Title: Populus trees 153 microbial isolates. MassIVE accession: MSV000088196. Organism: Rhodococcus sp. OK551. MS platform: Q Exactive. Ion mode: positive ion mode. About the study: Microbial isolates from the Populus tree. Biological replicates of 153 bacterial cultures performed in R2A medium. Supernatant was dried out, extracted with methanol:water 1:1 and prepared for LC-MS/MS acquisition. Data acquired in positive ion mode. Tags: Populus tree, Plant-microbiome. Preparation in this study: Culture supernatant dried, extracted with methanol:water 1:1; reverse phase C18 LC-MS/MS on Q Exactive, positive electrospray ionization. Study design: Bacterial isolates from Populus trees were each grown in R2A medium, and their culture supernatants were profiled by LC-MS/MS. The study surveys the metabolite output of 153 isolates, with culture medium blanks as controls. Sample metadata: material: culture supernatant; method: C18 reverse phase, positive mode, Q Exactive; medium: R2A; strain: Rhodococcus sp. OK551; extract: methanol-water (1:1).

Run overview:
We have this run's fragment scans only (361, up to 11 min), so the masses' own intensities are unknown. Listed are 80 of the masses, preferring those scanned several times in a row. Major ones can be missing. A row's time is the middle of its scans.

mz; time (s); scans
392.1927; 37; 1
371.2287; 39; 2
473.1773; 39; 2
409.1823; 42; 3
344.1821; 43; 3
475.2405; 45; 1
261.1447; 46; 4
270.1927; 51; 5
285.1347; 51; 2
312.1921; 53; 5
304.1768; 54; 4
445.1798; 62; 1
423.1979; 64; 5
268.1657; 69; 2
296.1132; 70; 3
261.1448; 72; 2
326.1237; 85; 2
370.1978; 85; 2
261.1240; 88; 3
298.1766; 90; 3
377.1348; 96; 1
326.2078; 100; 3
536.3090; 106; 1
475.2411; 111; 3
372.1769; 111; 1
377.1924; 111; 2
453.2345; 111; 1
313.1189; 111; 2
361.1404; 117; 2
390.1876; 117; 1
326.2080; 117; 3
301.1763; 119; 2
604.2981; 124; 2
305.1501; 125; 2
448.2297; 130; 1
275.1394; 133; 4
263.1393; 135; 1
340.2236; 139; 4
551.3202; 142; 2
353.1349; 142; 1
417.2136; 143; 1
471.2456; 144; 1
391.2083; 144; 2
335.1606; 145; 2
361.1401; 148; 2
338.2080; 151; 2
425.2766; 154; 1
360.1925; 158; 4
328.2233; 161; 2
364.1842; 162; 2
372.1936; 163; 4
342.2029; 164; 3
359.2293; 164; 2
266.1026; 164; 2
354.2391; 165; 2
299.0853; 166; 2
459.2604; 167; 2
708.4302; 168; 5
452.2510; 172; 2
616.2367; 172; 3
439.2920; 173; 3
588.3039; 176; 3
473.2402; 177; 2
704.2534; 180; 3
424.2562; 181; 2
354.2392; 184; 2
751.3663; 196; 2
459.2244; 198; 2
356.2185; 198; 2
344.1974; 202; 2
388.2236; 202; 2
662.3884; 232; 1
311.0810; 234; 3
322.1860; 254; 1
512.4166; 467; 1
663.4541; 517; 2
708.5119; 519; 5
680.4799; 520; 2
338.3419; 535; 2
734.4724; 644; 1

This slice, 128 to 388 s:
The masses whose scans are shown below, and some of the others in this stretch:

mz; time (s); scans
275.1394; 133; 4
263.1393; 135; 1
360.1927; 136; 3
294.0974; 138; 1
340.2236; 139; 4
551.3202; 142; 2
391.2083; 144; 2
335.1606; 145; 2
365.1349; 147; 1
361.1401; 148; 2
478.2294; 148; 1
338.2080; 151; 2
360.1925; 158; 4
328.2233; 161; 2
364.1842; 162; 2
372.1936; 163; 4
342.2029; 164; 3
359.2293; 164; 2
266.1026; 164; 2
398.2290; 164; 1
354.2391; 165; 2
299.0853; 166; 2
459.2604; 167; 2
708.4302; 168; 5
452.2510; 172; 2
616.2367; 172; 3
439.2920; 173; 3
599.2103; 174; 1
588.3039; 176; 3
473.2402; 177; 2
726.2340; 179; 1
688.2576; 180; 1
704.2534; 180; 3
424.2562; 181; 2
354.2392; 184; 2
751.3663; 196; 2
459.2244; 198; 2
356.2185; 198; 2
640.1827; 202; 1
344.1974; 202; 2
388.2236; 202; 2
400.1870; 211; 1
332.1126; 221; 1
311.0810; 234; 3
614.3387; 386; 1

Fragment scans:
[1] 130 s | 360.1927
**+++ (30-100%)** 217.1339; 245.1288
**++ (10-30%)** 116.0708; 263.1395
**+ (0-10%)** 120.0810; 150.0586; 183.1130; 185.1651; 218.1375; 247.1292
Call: Likely Pro-Phe-Pro, O=C(NC(Cc1ccccc1)C(=O)N1CCCC1C(=O)O)C1CCCN1 or a close isomer (C19H25N3O4, [M+H]+). Estimated probability 0.72. Likely class: Polypeptides.
Peaks: m/z 116.0708 C5H10NO2+; m/z 120.0810 C8H10N+; m/z 183.1130 C9H15N2O2+; m/z 185.1651 C10H21N2O+; m/z 217.1339 C13H17N2O+; m/z 245.1288 C14H17N2O2+; m/z 263.1395 C14H19N2O3+ (C5H7NO lost)

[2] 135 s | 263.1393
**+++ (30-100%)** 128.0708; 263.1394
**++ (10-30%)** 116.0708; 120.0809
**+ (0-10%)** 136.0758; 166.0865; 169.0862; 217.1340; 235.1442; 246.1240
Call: Composition C14H19N2O3+; not identified further. Estimated probability 0.99. Likely class: Carboxylic acids and derivatives.
Peaks: m/z 116.0708 C5H10NO2+; m/z 120.0809 C8H10N+; m/z 128.0708 C6H10NO2+; m/z 136.0758 C8H10NO+; m/z 166.0865 C9H12NO2+ (C5H7NO lost); m/z 169.0862 C9H13O3+ (C5H6N2 lost); m/z 217.1340 C13H17N2O+ (CH2O2 lost); m/z 235.1442 C13H19N2O2+ (CO lost); m/z 263.1394 C14H19N2O3+ precursor

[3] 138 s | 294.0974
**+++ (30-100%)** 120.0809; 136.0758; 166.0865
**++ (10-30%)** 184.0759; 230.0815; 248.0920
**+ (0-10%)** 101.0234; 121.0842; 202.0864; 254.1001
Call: Ion C14H16NO6+, likely [M+H]+ of C14H15NO6; structure open. Estimated probability 0.98. Likely class: Carboxylic acids and derivatives.
Candidates for C14H15NO6 [M+H]+, with the chance of each: O=C(CCC(=O)C(=O)O)NC(Cc1ccccc1)C(=O)O (in silico): 8%; O=C(O)CCC(=O)C(=O)NC(Cc1ccccc1)C(=O)O (in silico): 4%; something else: 88%
Peaks: m/z 101.0234 C4H5O3+; m/z 120.0809 C8H10N+; m/z 136.0758 C8H10NO+; m/z 166.0865 C9H12NO2+; m/z 184.0759 C12H10NO+; m/z 202.0864 C12H12NO2+ (C2H4O4 lost); m/z 230.0815 C13H12NO3+ (CH2O2 + H2O lost); m/z 248.0920 C13H14NO4+ (CH2O2 lost)

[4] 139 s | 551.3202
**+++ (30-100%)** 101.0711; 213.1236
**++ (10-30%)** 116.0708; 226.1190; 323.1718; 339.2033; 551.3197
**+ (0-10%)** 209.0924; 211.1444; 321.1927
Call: Ion C26H43N6O7+, likely [M+H]+ of C26H42N6O7; structure open. Estimated probability 0.95. Likely class: Polypeptides.
Peaks: m/z 101.0711 C4H9N2O+; m/z 116.0708 C5H10NO2+; m/z 209.0924 C10H13N2O3+; m/z 211.1444 C11H19N2O2+; m/z 213.1236 C10H17N2O3+; m/z 226.1190 C10H16N3O3+; m/z 321.1927 C16H25N4O3+; m/z 323.1718 C15H23N4O4+; m/z 339.2033 C16H27N4O4+; m/z 551.3197 C26H43N6O7+ precursor

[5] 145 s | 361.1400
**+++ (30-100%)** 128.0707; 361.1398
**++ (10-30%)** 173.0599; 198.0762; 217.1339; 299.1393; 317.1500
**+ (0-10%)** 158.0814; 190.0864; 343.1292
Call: Ion C18H21N2O6+, likely [M+H]+ of C18H20N2O6; structure open. Estimated probability 0.94.
Peaks: m/z 128.0707 C6H10NO2+; m/z 158.0814 C7H12NO3+; m/z 173.0599 C11H9O2+; m/z 190.0864 C11H12NO2+; m/z 198.0762 C9H12NO4+; m/z 217.1339 C13H17N2O+; m/z 299.1393 C17H19N2O3+ (CH2O3 lost); m/z 317.1500 C17H21N2O4+ (CO2 lost); m/z 343.1292 C18H19N2O5+ (H2O lost); m/z 361.1398 C18H21N2O6+ precursor

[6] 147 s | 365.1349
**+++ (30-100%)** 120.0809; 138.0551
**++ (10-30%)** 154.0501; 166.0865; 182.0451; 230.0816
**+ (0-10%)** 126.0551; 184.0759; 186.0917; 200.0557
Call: Ion C17H21N2O7+, likely [M+H]+ of C17H20N2O7; structure open. Estimated probability 0.84. Likely class: Carboxylic acids and derivatives.
Peaks: m/z 120.0809 C8H10N+; m/z 126.0551 C6H8NO2+; m/z 138.0551 C7H8NO2+; m/z 154.0501 C7H8NO3+; m/z 166.0865 C9H12NO2+; m/z 182.0451 C8H8NO4+; m/z 184.0759 C12H10NO+; m/z 186.0917 C12H12NO+; m/z 200.0557 C8H10NO5+; m/z 230.0816 C13H12NO3+

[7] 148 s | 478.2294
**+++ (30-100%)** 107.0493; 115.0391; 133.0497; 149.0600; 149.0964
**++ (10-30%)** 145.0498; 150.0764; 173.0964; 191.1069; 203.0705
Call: Level 2: C21H32O11 | [M+NH4]+ | C1(O)(CO)COC(OCC2OC(OC(C)CCc3ccc(O)cc3)C(O)C(O)C2O)C1O A positional isomer or stereoisomer could give the same spectrum. Class: Lipids and lipid-like molecules / Fatty Acyls.
Peaks: m/z 107.0493 C7H7O+; m/z 115.0391 C5H7O3+; m/z 133.0497 C5H9O4+; m/z 145.0498 C6H9O4+; m/z 149.0600 C9H9O2+; m/z 149.0964 C10H13O+; m/z 150.0764 C5H12NO4+; m/z 173.0964 C12H13O+; m/z 191.1069 C12H15O2+; m/z 203.0705 C12H11O3+

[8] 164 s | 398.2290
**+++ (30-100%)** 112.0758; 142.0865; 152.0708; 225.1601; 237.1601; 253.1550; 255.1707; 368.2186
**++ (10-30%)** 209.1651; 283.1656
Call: Ion C19H32N3O6+, likely [M+H]+ of C19H31N3O6; structure open. Estimated probability 0.81.
Peaks: m/z 112.0758 C6H10NO+; m/z 142.0865 C7H12NO2+; m/z 152.0708 C8H10NO2+; m/z 209.1651 C12H21N2O+; m/z 225.1601 C12H21N2O2+; m/z 237.1601 C13H21N2O2+; m/z 253.1550 C13H21N2O3+; m/z 255.1707 C13H23N2O3+; m/z 283.1656 C14H23N2O4+; m/z 368.2186 C18H30N3O5+ (CH2O lost)

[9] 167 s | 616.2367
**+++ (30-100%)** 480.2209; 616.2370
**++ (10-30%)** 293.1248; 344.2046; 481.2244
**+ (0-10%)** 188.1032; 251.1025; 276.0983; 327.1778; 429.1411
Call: Tentatively Heterobactin A, NC(=NCCCC(NC(=O)c1cccc(O)c1O)C(=O)NCC(=O)NC1CCCN(O)C1=O)NC(=O)c1cccc(O)c1O or a related isomer (C27H33N7O10, [M+H]+). Estimated probability 0.52. Likely class: Carboxylic acids and derivatives.
Peaks: m/z 188.1032 C7H14N3O3+; m/z 251.1025 C12H15N2O4+; m/z 293.1248 C13H17N4O4+; m/z 344.2046 C13H26N7O4+; m/z 429.1411 C20H21N4O7+; m/z 480.2209 C20H30N7O7+; m/z 616.2370 C27H34N7O10+ precursor

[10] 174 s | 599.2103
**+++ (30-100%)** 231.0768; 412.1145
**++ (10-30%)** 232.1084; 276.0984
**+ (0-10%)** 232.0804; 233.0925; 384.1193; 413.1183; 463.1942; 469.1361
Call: Ion C27H31N6O10+, likely [M+H]+ of C27H30N6O10; structure open. Estimated probability 0.98. Likely class: Carboxylic acids and derivatives.
Candidates for C27H30N6O10 [M+H]+, with the chance of each: O=C(CNC(=O)C(CCCNC(=O)c1cccc(O)c1O)NC(=O)c1c(O)ccc2ocnc12)NC1CCCN(O)C1=O: 18%; something else: 82%
Peaks: m/z 231.0768 C12H11N2O3+; m/z 232.1084 C12H14N3O2+; m/z 233.0925 C12H13N2O3+; m/z 276.0984 C13H14N3O4+; m/z 384.1193 C19H18N3O6+; m/z 412.1145 C20H18N3O7+; m/z 463.1942 C20H27N6O7+; m/z 469.1361 C22H21N4O8+

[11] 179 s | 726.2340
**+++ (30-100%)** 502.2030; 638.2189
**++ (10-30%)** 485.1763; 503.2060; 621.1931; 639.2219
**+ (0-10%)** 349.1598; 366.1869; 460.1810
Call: Formula candidates: C43H36NO10+ 0.52. If right, neutral C43H35NO10, [M+H]+. Under C43H36NO10+: fragment formulas: 638.2189 C40H32NO7+, 621.1931 C40H29O7+, 502.2030 C33H28NO4+, 485.1763 C33H25O4+, 366.1869 C26H24NO+.

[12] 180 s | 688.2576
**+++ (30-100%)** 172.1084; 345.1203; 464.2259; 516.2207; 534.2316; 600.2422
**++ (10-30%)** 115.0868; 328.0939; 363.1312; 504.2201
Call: Small ions: 172.1084 C7H14N3O2+, 115.0868 C5H11N2O+.

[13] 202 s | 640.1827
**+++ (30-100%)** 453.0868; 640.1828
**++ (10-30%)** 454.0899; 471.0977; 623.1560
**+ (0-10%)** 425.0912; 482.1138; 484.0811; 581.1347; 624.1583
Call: Formula candidates: C23H34N3O18+ 0.50. Neutral losses: NH3 to 623.1560.

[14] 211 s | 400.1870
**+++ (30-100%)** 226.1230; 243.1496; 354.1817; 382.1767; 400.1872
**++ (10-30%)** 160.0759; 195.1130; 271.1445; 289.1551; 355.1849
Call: Ion C21H26N3O5+, likely [M+H]+ of C21H25N3O5; structure open. Estimated probability 0.86. Likely class: Carboxylic acids and derivatives.
Peaks: m/z 160.0759 C10H10NO+; m/z 195.1130 C10H15N2O2+; m/z 226.1230 C15H16NO+; m/z 243.1496 C15H19N2O+; m/z 271.1445 C16H19N2O2+; m/z 289.1551 C16H21N2O3+; m/z 354.1817 C20H24N3O3+ (CH2O2 lost); m/z 382.1767 C21H24N3O4+ (H2O lost); m/z 400.1872 C21H26N3O5+ precursor

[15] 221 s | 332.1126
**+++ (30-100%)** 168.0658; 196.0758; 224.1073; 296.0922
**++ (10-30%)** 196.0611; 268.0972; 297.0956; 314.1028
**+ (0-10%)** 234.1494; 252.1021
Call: Ion C17H18NO6+, likely [M+H]+ of C17H17NO6; structure open. Estimated probability 0.91.
Peaks: m/z 168.0658 C8H10NO3+; m/z 196.0611 C9H10NO4+; m/z 196.0758 C13H10NO+; m/z 224.1073 C15H14NO+; m/z 252.1021 C16H14NO2+ (CH4O4 lost); m/z 268.0972 C16H14NO3+ (CH2O2 + H2O lost); m/z 296.0922 C17H14NO4+ (2 H2O lost); m/z 314.1028 C17H16NO5+ (H2O lost)

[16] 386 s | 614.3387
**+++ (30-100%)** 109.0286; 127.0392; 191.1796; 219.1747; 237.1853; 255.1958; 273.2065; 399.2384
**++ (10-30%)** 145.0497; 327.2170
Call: Ion C27H52NO14+, likely [M+NH4]+ of C27H48O14; structure open. Estimated probability 0.99.
Peaks: m/z 109.0286 C6H5O2+; m/z 127.0392 C6H7O3+; m/z 145.0497 C6H9O4+; m/z 191.1796 C14H23+; m/z 219.1747 C15H23O+; m/z 237.1853 C15H25O2+; m/z 255.1958 C15H27O3+; m/z 273.2065 C15H29O4+; m/z 327.2170 C18H31O5+

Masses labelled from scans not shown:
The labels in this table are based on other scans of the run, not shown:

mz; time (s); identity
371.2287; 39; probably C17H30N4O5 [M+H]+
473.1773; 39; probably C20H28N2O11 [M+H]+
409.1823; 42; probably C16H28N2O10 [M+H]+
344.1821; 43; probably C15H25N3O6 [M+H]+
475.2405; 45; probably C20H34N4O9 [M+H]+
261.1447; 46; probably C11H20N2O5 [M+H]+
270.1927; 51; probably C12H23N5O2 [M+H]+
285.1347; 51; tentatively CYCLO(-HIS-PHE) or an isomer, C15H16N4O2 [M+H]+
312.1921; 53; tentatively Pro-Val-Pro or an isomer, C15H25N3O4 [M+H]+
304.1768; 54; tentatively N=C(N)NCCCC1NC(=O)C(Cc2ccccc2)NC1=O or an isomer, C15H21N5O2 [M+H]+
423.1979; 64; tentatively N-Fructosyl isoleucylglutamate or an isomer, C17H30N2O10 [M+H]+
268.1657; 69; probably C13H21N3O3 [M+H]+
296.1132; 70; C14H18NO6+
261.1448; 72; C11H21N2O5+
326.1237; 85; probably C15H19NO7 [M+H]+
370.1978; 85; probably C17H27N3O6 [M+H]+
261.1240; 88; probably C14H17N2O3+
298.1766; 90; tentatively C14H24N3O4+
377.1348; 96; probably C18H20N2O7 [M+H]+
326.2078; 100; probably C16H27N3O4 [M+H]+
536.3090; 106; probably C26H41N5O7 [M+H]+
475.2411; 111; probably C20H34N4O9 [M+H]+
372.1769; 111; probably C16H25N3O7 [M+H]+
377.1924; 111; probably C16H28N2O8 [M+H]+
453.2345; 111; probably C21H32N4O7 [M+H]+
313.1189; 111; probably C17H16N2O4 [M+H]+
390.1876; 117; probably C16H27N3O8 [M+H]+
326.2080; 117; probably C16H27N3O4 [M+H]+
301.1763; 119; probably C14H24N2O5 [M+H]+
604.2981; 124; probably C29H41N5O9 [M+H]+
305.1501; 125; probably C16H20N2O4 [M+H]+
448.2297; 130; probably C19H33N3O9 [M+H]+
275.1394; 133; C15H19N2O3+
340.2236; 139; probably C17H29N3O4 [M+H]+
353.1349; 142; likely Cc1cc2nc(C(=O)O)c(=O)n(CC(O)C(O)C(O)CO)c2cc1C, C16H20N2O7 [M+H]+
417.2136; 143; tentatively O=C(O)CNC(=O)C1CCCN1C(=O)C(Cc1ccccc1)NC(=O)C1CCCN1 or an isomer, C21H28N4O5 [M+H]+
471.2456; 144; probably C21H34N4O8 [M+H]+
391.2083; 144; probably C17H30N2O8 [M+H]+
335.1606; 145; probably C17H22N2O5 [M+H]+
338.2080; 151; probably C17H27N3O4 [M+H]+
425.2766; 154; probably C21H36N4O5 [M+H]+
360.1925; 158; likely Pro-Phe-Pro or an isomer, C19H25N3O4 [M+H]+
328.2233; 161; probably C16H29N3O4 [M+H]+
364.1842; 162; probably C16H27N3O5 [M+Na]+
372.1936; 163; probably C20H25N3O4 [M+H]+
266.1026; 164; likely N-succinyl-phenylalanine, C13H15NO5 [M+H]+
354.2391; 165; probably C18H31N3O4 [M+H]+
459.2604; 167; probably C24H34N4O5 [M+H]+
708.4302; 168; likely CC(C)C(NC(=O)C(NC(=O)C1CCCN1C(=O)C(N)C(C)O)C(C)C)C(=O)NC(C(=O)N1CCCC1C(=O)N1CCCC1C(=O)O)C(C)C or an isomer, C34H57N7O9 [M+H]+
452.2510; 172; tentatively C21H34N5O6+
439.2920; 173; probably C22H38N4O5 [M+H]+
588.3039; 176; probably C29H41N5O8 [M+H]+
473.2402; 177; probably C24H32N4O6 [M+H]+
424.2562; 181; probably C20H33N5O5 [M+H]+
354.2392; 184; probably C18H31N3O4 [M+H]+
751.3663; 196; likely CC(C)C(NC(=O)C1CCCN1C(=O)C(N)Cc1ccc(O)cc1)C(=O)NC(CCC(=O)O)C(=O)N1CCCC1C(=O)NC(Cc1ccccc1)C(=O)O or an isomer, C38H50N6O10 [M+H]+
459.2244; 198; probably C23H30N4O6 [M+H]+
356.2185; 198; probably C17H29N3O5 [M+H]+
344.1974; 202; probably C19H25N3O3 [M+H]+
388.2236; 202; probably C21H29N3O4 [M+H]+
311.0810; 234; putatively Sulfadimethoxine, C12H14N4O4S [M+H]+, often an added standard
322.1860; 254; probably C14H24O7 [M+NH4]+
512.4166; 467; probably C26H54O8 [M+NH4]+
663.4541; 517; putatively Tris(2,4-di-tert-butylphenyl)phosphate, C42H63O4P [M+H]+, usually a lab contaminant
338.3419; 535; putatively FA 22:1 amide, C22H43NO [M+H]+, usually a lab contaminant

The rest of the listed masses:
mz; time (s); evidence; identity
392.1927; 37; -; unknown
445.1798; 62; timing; probably [M+Na]+ of the molecule that gives 423.1979 (tentatively N-Fructosyl isoleucylglutamate or an isomer)
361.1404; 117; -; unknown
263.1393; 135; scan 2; C14H19N2O3+
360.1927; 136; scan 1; likely Pro-Phe-Pro or an isomer, C19H25N3O4 [M+H]+
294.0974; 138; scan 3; probably C14H15NO6 [M+H]+
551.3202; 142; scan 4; probably C26H42N6O7 [M+H]+
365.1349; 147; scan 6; probably C17H20N2O7 [M+H]+
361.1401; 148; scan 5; probably C18H20N2O6 [M+H]+
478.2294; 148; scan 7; putatively CC(CCc1ccc(O)cc1)OC1OC(COC2OCC(O)(CO)C2O)C(O)C(O)C1O or an isomer, C21H32O11 [M+NH4]+
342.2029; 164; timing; probably [M+H]+ of the molecule that gives 364.1842 (C16H27N3O5)
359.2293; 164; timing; probably [M+NH4]+ of the molecule that gives 364.1842 (C16H27N3O5)
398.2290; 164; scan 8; probably C19H31N3O6 [M+H]+
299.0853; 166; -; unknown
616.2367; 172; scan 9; tentatively Heterobactin A or an isomer, C27H33N7O10 [M+H]+
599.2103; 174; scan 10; probably C27H30N6O10 [M+H]+
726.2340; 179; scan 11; unknown
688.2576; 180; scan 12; unknown
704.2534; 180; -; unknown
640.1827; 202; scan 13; unknown
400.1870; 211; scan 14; probably C21H25N3O5 [M+H]+
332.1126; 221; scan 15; probably C17H17NO6 [M+H]+
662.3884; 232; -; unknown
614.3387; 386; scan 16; probably C27H48O14 [M+NH4]+
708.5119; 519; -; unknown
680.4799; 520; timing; probably [M+NH4]+ of the molecule that gives 663.4541 (putatively Tris(2,4-di-tert-butylphenyl)phosphate), usually a lab contaminant
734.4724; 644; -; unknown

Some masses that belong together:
- At 64 s, 2 masses probably come from one molecule, tentatively N-Fructosyl isoleucylglutamate or an isomer (C17H30N2O10): 423.1979 [M+H]+ and 445.1798 [M+Na]+.
- At 162 s, 3 masses probably come from one molecule, C16H27N3O5: 364.1842 [M+Na]+, 342.2029 [M+H]+ and 359.2293 [M+NH4]+.
- At 517 s, 2 masses probably come from one molecule, putatively Tris(2,4-di-tert-butylphenyl)phosphate (C42H63O4P), usually a lab contaminant: 663.4541 [M+H]+ and 680.4799 [M+NH4]+.